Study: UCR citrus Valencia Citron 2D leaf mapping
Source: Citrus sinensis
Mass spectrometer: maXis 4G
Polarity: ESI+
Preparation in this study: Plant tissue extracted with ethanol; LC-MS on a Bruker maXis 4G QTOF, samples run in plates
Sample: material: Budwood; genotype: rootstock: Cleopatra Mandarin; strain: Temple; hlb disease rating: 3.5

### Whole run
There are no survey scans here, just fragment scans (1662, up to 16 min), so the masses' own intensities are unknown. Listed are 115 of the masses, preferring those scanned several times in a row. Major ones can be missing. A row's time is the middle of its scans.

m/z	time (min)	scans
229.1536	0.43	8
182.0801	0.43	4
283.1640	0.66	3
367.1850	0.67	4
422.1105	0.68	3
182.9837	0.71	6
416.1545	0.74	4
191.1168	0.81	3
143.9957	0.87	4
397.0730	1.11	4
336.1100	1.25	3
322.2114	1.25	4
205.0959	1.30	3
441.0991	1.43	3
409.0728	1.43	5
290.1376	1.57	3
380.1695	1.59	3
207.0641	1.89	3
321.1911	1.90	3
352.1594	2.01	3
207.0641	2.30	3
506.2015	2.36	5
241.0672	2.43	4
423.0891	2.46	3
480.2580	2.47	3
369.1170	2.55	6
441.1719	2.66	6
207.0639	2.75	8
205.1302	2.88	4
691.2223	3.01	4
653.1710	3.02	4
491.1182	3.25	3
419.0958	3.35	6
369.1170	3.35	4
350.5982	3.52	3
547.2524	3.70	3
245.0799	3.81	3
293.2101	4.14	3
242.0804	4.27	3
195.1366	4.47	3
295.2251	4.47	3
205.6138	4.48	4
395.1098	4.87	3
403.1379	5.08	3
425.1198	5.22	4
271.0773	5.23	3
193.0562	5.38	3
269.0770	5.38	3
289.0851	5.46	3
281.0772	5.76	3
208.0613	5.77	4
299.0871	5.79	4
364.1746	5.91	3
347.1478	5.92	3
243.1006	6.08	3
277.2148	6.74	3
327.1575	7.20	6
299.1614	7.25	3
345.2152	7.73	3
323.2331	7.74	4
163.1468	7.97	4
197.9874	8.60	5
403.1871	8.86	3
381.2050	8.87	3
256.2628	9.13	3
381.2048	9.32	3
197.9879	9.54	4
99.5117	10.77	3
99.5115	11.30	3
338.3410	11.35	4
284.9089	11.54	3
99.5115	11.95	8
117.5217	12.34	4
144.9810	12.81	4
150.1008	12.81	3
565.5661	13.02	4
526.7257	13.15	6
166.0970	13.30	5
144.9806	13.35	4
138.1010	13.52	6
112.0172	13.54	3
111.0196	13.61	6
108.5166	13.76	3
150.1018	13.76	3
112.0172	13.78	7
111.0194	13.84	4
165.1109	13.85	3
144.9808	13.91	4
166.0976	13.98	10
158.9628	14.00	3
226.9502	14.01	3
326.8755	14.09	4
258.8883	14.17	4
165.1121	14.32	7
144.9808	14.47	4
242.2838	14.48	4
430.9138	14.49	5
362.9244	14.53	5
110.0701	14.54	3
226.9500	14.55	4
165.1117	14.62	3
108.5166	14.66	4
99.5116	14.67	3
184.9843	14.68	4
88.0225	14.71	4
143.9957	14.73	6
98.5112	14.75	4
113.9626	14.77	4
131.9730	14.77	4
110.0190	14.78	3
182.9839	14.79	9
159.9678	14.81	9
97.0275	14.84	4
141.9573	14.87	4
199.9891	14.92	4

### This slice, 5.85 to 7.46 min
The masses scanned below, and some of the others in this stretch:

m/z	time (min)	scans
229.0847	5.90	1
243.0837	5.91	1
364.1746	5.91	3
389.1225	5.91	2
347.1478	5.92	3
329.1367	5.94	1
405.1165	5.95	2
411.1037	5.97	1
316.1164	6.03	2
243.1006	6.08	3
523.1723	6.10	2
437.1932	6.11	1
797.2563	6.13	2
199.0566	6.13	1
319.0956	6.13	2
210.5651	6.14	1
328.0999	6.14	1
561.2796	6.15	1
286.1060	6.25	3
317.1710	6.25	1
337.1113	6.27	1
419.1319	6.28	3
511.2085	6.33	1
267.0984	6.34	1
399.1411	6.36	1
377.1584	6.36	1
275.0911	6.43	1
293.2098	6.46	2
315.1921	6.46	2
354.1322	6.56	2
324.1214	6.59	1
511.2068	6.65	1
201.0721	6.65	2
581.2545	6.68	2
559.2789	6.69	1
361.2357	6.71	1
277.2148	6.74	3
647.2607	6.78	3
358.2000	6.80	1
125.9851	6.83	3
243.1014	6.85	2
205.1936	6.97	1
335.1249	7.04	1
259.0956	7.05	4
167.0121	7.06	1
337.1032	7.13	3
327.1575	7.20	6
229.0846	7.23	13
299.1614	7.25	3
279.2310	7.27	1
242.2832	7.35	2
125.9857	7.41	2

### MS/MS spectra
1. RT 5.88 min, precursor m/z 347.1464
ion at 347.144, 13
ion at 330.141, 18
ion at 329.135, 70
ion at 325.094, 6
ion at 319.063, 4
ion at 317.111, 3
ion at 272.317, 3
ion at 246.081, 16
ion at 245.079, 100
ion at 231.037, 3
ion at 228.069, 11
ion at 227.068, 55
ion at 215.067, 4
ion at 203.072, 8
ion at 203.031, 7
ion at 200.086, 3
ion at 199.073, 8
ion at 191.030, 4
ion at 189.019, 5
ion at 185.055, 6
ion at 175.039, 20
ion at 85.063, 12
C19H23O6+; most likely C19H22O6 as [M+H]+. No structure assigned. (p = 0.98).
Candidates for C19H22O6 [M+H]+, with the chance of each: CC(C)CC(=O)OC1C(O)c2c(ccc3ccc(=O)oc23)OC1(C)C 47%; CCC(C)C(=O)OC1C(O)c2c(ccc3ccc(=O)oc23)OC1(C)C 8%; CC(C)CC(=O)OC1c2c(ccc3ccc(=O)oc23)OC(C)(C)C1O 3%; none of these 42%
Peak formulas, by exact mass: m/z 85.063 C5H9O+; m/z 175.039 C10H7O3+ (loss of C9H16O3); m/z 199.073 C13H11O2+ (loss of C6H12O4); m/z 203.031 C11H7O4+ (loss of C8H16O2); m/z 215.067 C13H11O3+ (loss of C6H12O3); m/z 227.068 C14H11O3+ (loss of C5H12O3); m/z 245.079 C14H13O4+ (loss of C5H10O2); m/z 329.135 C19H21O5+ (loss of H2O); m/z 347.144 C19H23O6+ (precursor)

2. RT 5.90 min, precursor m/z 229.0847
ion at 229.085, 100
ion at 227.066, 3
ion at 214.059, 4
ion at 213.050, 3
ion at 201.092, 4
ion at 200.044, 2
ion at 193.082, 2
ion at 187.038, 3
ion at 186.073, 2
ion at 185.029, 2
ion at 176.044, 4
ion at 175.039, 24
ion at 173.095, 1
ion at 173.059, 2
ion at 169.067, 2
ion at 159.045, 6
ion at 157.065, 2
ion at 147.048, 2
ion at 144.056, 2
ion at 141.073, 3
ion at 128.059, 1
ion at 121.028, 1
The ion is C14H13O3+. (p = 1.00).
Candidates, with the chance of each: Marmesin, CC(C)(O)C1Cc2cc3ccc(=O)oc3cc2O1 as [M+H-H2O]+ 7%; angenomalin, C=C(C)C1Cc2c(ccc3ccc(=O)oc23)O1 as [M+H]+ 6%; 2-prop-1-en-2-yl-2,3-dihydrofuro[2,3-g]chromen-6-one, C=C(C)C1Cc2cc3oc(=O)ccc3cc2O1 as [M+H]+ 4%; none of these 83%
Peak formulas, by exact mass: m/z 121.028 C7H5O2+ (loss of C7H8O); m/z 157.065 C11H9O+ (loss of C3H4O2); m/z 173.059 C11H9O2+ (loss of C3H4O); m/z 173.095 C12H13O+ (loss of C2O2); m/z 175.039 C10H7O3+ (loss of C4H6); m/z 187.038 C11H7O3+ (loss of C3H6); m/z 229.085 C14H13O3+ (precursor)

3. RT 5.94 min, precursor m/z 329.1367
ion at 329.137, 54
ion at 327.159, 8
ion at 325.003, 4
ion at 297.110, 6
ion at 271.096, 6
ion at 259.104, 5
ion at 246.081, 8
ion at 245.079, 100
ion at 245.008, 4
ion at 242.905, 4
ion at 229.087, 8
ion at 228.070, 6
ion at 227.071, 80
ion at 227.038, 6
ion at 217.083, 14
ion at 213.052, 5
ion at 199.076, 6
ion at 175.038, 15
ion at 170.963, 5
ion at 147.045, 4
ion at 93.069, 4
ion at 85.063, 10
Appears at about the same time as scan 1, and the two masses fit one molecule, C19H22O6, as [M+H]+ there and [M+H-H2O]+ here. The ion is then C19H21O5+.
Candidates for C19H22O6 [M+H-H2O]+, with the chance of each: CC(C)CC(=O)OC1C(O)c2c(ccc3ccc(=O)oc23)OC1(C)C 13%; none of these 87%
Peak formulas, by exact mass: m/z 85.063 C5H9O+; m/z 93.069 C7H9+; m/z 175.038 C10H7O3+ (loss of C9H14O2); m/z 213.052 C13H9O3+ (loss of C6H12O2); m/z 217.083 C13H13O3+ (loss of C6H8O2); m/z 227.071 C14H11O3+ (loss of C5H10O2); m/z 245.079 C14H13O4+ (loss of C5H8O); m/z 271.096 C16H15O4+ (loss of C3H6O); m/z 297.110 C18H17O4+ (loss of CH4O); m/z 329.137 C19H21O5+ (precursor)

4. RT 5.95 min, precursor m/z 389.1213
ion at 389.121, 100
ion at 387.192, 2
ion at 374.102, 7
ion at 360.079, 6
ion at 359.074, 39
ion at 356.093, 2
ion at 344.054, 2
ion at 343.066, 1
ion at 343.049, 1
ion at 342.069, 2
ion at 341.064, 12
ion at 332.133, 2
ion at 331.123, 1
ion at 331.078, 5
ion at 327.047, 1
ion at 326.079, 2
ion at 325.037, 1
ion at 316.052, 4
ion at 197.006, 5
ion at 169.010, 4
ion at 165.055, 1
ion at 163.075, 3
Formula C20H20O8, ion [M+H]+. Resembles 5-Demethylnobiletin (COc1ccc(-c2cc(=O)c3c(O)c(OC)c(OC)c(OC)c3o2)cc1OC) but not peak for peak; possibly an isomer.
Peak formulas, by exact mass: m/z 163.075 C10H11O2+; m/z 197.006 C8H5O6+ (loss of C12H16O2); m/z 331.078 C17H15O7+ (loss of C3H6O); m/z 341.064 C18H13O7+; m/z 359.074 C18H15O8+ (loss of C2H6); m/z 389.121 C20H21O8+ (precursor)

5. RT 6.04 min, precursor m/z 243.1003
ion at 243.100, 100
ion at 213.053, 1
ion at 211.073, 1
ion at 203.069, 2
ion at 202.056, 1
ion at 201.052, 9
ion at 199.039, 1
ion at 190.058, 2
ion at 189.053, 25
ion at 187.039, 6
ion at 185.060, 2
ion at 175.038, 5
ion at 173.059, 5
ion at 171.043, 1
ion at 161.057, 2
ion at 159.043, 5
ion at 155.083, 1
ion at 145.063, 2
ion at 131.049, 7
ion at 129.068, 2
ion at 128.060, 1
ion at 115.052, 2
The ion is C15H15O3+. (p = 1.00).
Peak formulas, by exact mass: m/z 115.052 C9H7+ (loss of C6H8O3); m/z 129.068 C10H9+ (loss of C5H6O3); m/z 131.049 C9H7O+ (loss of C6H8O2); m/z 145.063 C10H9O+ (loss of C5H6O2); m/z 159.043 C10H7O2+ (loss of C5H8O); m/z 161.057 C10H9O2+ (loss of C5H6O); m/z 171.043 C11H7O2+ (loss of C4H8O); m/z 173.059 C11H9O2+ (loss of C4H6O); m/z 175.038 C10H7O3+ (loss of C5H8); m/z 185.060 C12H9O2+ (loss of C3H6O); m/z 189.053 C11H9O3+ (loss of C4H6); m/z 199.039 C12H7O3+ (loss of C3H8); m/z 201.052 C12H9O3+ (loss of C3H6); m/z 203.069 C12H11O3+ (loss of C3H4); m/z 211.073 C14H11O2+ (loss of CH4O); m/z 213.053 C13H9O3+ (loss of C2H6); m/z 243.100 C15H15O3+ (precursor)

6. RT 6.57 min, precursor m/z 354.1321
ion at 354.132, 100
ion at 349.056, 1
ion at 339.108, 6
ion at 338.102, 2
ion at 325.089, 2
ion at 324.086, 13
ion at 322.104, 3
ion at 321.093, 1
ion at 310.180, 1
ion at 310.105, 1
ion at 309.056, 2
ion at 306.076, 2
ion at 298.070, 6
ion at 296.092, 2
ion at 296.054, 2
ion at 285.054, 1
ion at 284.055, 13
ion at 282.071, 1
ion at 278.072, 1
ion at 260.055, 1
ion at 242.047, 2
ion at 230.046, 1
The ion is C20H20NO5+. (p = 1.00).
Peak formulas, by exact mass: m/z 260.055 C13H10NO5+ (loss of C7H10); m/z 284.055 C15H10NO5+ (loss of C5H10); m/z 296.054 C16H10NO5+ (loss of C4H10); m/z 296.092 C17H14NO4+ (loss of C3H6O); m/z 298.070 C16H12NO5+ (loss of C4H8); m/z 306.076 C18H12NO4+; m/z 310.105 C18H16NO4+ (loss of C2H4O); m/z 322.104 C19H16NO4+ (loss of CH4O); m/z 324.086 C18H14NO5+ (loss of C2H6); m/z 338.102 C19H16NO5+ (loss of CH4); m/z 354.132 C20H20NO5+ (precursor)

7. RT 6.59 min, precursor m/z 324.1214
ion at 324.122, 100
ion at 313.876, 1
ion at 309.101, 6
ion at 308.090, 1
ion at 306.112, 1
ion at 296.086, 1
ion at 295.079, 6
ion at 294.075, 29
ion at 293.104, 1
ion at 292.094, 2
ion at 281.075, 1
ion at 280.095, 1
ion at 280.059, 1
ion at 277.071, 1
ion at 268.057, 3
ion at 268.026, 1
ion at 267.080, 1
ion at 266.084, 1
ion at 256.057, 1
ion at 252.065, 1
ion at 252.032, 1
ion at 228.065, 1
The ion is C19H18NO4+. (p = 1.00).
Peak formulas, by exact mass: m/z 268.057 C15H10NO4+ (loss of C4H8); m/z 280.095 C17H14NO3+ (loss of C2H4O); m/z 292.094 C18H14NO3+ (loss of CH4O); m/z 294.075 C17H12NO4+ (loss of C2H6); m/z 308.090 C18H14NO4+ (loss of CH4); m/z 324.122 C19H18NO4+ (precursor)

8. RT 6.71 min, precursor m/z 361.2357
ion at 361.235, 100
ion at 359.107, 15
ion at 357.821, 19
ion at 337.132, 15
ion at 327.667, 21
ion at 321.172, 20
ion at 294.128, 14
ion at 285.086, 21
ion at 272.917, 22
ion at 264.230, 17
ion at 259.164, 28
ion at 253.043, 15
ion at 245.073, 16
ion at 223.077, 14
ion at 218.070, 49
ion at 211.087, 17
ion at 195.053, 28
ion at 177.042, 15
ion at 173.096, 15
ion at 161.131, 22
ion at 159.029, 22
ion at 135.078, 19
Tentative composition C20H34NaO4+. This scan alone may not settle the call. Much of the strong signal is not assigned to this ion.

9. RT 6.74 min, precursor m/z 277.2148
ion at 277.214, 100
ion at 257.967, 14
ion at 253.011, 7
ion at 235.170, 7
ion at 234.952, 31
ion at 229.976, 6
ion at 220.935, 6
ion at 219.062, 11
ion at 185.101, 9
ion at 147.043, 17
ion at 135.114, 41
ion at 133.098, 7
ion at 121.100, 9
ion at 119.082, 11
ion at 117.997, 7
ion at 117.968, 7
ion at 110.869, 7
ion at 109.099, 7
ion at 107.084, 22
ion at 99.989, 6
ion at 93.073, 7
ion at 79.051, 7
Tentative composition C18H29O2+.

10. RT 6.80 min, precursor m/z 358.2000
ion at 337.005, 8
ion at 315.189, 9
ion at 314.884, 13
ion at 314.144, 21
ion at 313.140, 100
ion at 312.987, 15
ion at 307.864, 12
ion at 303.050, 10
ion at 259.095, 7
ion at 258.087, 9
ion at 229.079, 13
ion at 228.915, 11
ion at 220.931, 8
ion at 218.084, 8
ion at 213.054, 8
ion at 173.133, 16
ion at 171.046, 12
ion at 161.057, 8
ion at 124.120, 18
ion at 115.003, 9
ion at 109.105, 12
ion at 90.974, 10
Tentative composition C21H28NO4+. Much of the strong signal is not assigned to this ion.

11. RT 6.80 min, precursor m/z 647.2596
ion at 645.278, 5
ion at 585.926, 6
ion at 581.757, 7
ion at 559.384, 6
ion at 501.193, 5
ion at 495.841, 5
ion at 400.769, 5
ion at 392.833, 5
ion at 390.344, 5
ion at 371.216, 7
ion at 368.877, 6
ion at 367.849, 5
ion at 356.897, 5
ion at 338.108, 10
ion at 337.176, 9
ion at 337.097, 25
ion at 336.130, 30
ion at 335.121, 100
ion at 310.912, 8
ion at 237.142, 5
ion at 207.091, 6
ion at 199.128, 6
The ion is C38H40NaO8+. This scan alone may not settle the call. (p = 0.91).
Peak formulas, by exact mass: m/z 199.128 C9H20NaO3+; m/z 335.121 C19H20NaO4+

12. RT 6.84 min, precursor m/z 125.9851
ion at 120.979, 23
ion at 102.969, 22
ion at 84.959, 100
Probably not a sample metabolite as such: calcium adduct ion, CaC3H4NO2+. (p = 0.65)

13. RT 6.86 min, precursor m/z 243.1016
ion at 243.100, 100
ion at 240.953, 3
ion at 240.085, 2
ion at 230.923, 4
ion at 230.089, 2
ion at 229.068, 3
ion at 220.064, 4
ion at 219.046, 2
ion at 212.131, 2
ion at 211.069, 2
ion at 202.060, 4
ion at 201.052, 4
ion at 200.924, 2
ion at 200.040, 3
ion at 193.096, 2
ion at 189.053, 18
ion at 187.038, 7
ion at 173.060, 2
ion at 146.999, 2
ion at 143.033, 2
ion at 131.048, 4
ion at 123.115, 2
Tentative composition C15H15O3+. (p = 0.86).
Candidates for C15H16O4 [M+H-H2O]+, with the chance of each: Auraptenol, C=C(C)C(O)Cc1c(OC)ccc2ccc(=O)oc12 14%; none of these 86%
Peak formulas, by exact mass: m/z 131.048 C9H7O+ (loss of C6H8O2); m/z 173.060 C11H9O2+ (loss of C4H6O); m/z 187.038 C11H7O3+ (loss of C4H8); m/z 189.053 C11H9O3+ (loss of C4H6); m/z 201.052 C12H9O3+ (loss of C3H6); m/z 243.100 C15H15O3+ (precursor)

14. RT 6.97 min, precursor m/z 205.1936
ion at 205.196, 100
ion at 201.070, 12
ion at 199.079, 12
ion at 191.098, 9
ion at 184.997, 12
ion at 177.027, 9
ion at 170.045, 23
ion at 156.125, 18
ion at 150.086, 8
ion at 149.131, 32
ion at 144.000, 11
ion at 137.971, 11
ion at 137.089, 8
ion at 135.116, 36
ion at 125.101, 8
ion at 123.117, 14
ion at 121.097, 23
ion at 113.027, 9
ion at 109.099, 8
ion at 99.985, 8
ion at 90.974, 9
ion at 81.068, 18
Neutral losses: C4H8 to 149.131. By mass alone: 135.116 C10H15+, 123.117 C9H15+.

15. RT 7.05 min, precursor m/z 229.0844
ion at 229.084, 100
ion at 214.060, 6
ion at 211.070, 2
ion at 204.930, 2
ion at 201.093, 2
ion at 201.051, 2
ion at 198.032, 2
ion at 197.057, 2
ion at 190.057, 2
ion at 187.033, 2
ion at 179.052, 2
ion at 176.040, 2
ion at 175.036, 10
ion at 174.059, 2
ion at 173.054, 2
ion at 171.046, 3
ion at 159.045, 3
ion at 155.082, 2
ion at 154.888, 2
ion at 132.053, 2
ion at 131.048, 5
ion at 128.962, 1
C14H13O3+; most likely C14H12O3 as [M+H]+. No structure assigned.

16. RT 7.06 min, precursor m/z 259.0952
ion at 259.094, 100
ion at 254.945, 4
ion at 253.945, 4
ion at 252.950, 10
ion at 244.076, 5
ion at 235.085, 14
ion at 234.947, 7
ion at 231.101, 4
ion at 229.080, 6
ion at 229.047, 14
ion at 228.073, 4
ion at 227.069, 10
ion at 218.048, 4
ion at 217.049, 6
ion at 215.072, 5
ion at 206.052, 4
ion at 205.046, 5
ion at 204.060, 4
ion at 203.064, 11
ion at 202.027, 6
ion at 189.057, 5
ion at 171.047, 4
The ion is C15H15O4+.

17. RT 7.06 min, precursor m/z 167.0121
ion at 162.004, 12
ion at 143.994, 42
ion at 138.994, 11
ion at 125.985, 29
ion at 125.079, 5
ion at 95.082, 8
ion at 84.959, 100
Likely inorganic or metal-containing ion. (p = 0.80)

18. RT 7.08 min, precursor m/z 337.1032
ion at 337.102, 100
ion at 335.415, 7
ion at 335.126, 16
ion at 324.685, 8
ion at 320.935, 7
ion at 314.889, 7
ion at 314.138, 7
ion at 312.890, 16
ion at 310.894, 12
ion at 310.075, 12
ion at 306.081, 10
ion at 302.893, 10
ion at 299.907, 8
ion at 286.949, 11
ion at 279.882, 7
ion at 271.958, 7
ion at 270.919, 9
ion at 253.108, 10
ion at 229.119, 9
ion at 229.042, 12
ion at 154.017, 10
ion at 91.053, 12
Tentative composition C18H18NaO5+. This ion alone may not settle the call.

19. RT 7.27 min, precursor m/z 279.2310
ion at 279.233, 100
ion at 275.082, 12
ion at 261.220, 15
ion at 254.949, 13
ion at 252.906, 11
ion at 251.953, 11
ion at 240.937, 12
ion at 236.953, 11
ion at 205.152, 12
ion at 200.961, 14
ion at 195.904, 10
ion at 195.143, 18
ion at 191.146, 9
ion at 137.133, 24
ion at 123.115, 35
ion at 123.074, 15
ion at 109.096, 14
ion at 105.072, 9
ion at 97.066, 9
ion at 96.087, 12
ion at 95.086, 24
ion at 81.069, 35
Neutral losses: H2O to 261.220. By mass alone: 95.086 C7H11+, 81.069 C6H9+.

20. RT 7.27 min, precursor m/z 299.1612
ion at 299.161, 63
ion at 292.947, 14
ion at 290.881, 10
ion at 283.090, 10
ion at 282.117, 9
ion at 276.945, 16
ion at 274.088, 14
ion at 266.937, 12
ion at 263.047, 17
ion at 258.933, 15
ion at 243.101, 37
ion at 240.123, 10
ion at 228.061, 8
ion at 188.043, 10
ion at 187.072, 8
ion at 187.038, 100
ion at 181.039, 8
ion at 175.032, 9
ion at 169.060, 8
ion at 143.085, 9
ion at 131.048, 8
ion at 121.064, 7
C19H23O3+; most likely C19H22O3 as [M+H]+. No structure assigned. This scan alone may not settle the call. (p = 0.71).
Peak formulas, by exact mass: m/z 121.064 C8H9O+ (loss of C11H14O2); m/z 131.048 C9H7O+ (loss of C10H16O2); m/z 143.085 C11H11+ (loss of C8H12O3); m/z 187.038 C11H7O3+ (loss of C8H16); m/z 243.101 C15H15O3+ (loss of C4H8); m/z 299.161 C19H23O3+ (precursor)

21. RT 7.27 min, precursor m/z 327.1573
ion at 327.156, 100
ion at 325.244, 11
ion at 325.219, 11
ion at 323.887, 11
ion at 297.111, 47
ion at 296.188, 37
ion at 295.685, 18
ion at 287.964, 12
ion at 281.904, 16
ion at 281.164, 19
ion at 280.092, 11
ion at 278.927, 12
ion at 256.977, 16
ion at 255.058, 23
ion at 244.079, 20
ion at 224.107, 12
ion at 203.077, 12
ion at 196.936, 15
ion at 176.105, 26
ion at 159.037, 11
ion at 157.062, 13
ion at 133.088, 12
Tentative composition C20H23O4+. Much of the strong signal is not assigned to this ion.

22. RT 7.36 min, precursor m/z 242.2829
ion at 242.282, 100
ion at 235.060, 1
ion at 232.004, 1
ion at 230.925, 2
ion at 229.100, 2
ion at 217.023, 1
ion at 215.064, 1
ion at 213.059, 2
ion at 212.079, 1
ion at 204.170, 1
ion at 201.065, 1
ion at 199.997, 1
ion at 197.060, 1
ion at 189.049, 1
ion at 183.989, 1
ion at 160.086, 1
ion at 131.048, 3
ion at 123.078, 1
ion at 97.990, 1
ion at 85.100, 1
Tentative composition C16H36N+.

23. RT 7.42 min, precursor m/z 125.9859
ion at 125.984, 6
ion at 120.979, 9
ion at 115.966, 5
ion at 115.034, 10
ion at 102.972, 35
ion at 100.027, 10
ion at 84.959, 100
Probably not a sample metabolite as such: calcium adduct ion, CaC3H4NO2+. (p = 0.65)

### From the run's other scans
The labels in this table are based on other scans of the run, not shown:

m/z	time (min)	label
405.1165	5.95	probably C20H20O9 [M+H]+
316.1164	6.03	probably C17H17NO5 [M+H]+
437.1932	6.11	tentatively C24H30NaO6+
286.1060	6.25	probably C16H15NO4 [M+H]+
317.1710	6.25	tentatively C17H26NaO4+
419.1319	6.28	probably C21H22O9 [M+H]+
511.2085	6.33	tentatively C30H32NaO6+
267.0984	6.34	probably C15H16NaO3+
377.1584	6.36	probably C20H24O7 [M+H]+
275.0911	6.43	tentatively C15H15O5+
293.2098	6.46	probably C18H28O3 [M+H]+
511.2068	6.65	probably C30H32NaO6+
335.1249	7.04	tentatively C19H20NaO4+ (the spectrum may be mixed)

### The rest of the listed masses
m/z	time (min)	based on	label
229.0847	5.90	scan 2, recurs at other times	C14H13O3+ (perhaps background, or a peak's tail)
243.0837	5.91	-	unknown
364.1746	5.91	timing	probably [M+NH4]+ of the molecule that gives 347.1478 (C19H22O6)
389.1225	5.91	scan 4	tentatively 5-Demethylnobiletin or an isomer, C20H20O8 [M+H]+
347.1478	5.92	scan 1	probably C19H22O6 [M+H]+
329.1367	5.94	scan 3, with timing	probably [M+H-H2O]+ of the molecule that gives 347.1478 (C19H22O6)
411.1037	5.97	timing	probably [M+Na]+ of the molecule that gives 389.1225 (tentatively 5-Demethylnobiletin or an isomer)
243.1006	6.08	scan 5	C15H15O3+
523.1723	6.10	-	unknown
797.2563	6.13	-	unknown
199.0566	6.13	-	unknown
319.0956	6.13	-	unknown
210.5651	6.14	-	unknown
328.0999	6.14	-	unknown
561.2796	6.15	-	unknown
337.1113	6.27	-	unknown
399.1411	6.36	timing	probably [M+Na]+ of the molecule that gives 377.1584 (C20H24O7)
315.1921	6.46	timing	probably [M+Na]+ of the molecule that gives 293.2098 (C18H28O3)
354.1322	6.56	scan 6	C20H20NO5+
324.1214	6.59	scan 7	C19H18NO4+
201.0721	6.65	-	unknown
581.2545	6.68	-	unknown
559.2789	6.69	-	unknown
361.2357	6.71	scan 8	tentatively C20H34NaO4+ (the spectrum may be mixed)
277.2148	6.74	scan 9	tentatively C18H29O2+
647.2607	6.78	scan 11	probably C38H40NaO8+
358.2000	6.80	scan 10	tentatively C21H28NO4+ (the spectrum may be mixed)
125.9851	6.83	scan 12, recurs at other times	probably a calcium adduct ion (perhaps background, or a peak's tail)
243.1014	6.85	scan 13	tentatively C15H15O3+
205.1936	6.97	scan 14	unknown
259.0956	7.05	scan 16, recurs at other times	probably C15H15O4+ (perhaps background, or a peak's tail)
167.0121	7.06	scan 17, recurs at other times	probably an inorganic or metal-containing ion (perhaps background, or a peak's tail)
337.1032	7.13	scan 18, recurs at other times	tentatively C18H18NaO5+ (perhaps background, or a peak's tail)
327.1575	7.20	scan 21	tentatively C20H23O4+ (the spectrum may be mixed)
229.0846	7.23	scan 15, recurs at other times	probably C14H12O3 [M+H]+ (perhaps background, or a peak's tail)
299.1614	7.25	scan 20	probably C19H22O3 [M+H]+
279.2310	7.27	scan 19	unknown
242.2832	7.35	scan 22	tentatively C16H36N+
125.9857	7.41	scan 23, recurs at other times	probably a calcium adduct ion (perhaps background, or a peak's tail)

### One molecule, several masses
- At 5.91 min, 2 masses probably come from one molecule, tentatively 5-Demethylnobiletin or an isomer (C20H20O8): 389.1225 [M+H]+ and 411.1037 [M+Na]+.
- At 5.92 min, 3 masses probably come from one molecule, C19H22O6: 347.1478 [M+H]+, 364.1746 [M+NH4]+ and 329.1367 [M+H-H2O]+.
- At 6.36 min, 2 masses probably come from one molecule, C20H24O7: 377.1584 [M+H]+ and 399.1411 [M+Na]+.
- At 6.46 min, 2 masses probably come from one molecule, C18H28O3: 293.2098 [M+H]+ and 315.1921 [M+Na]+.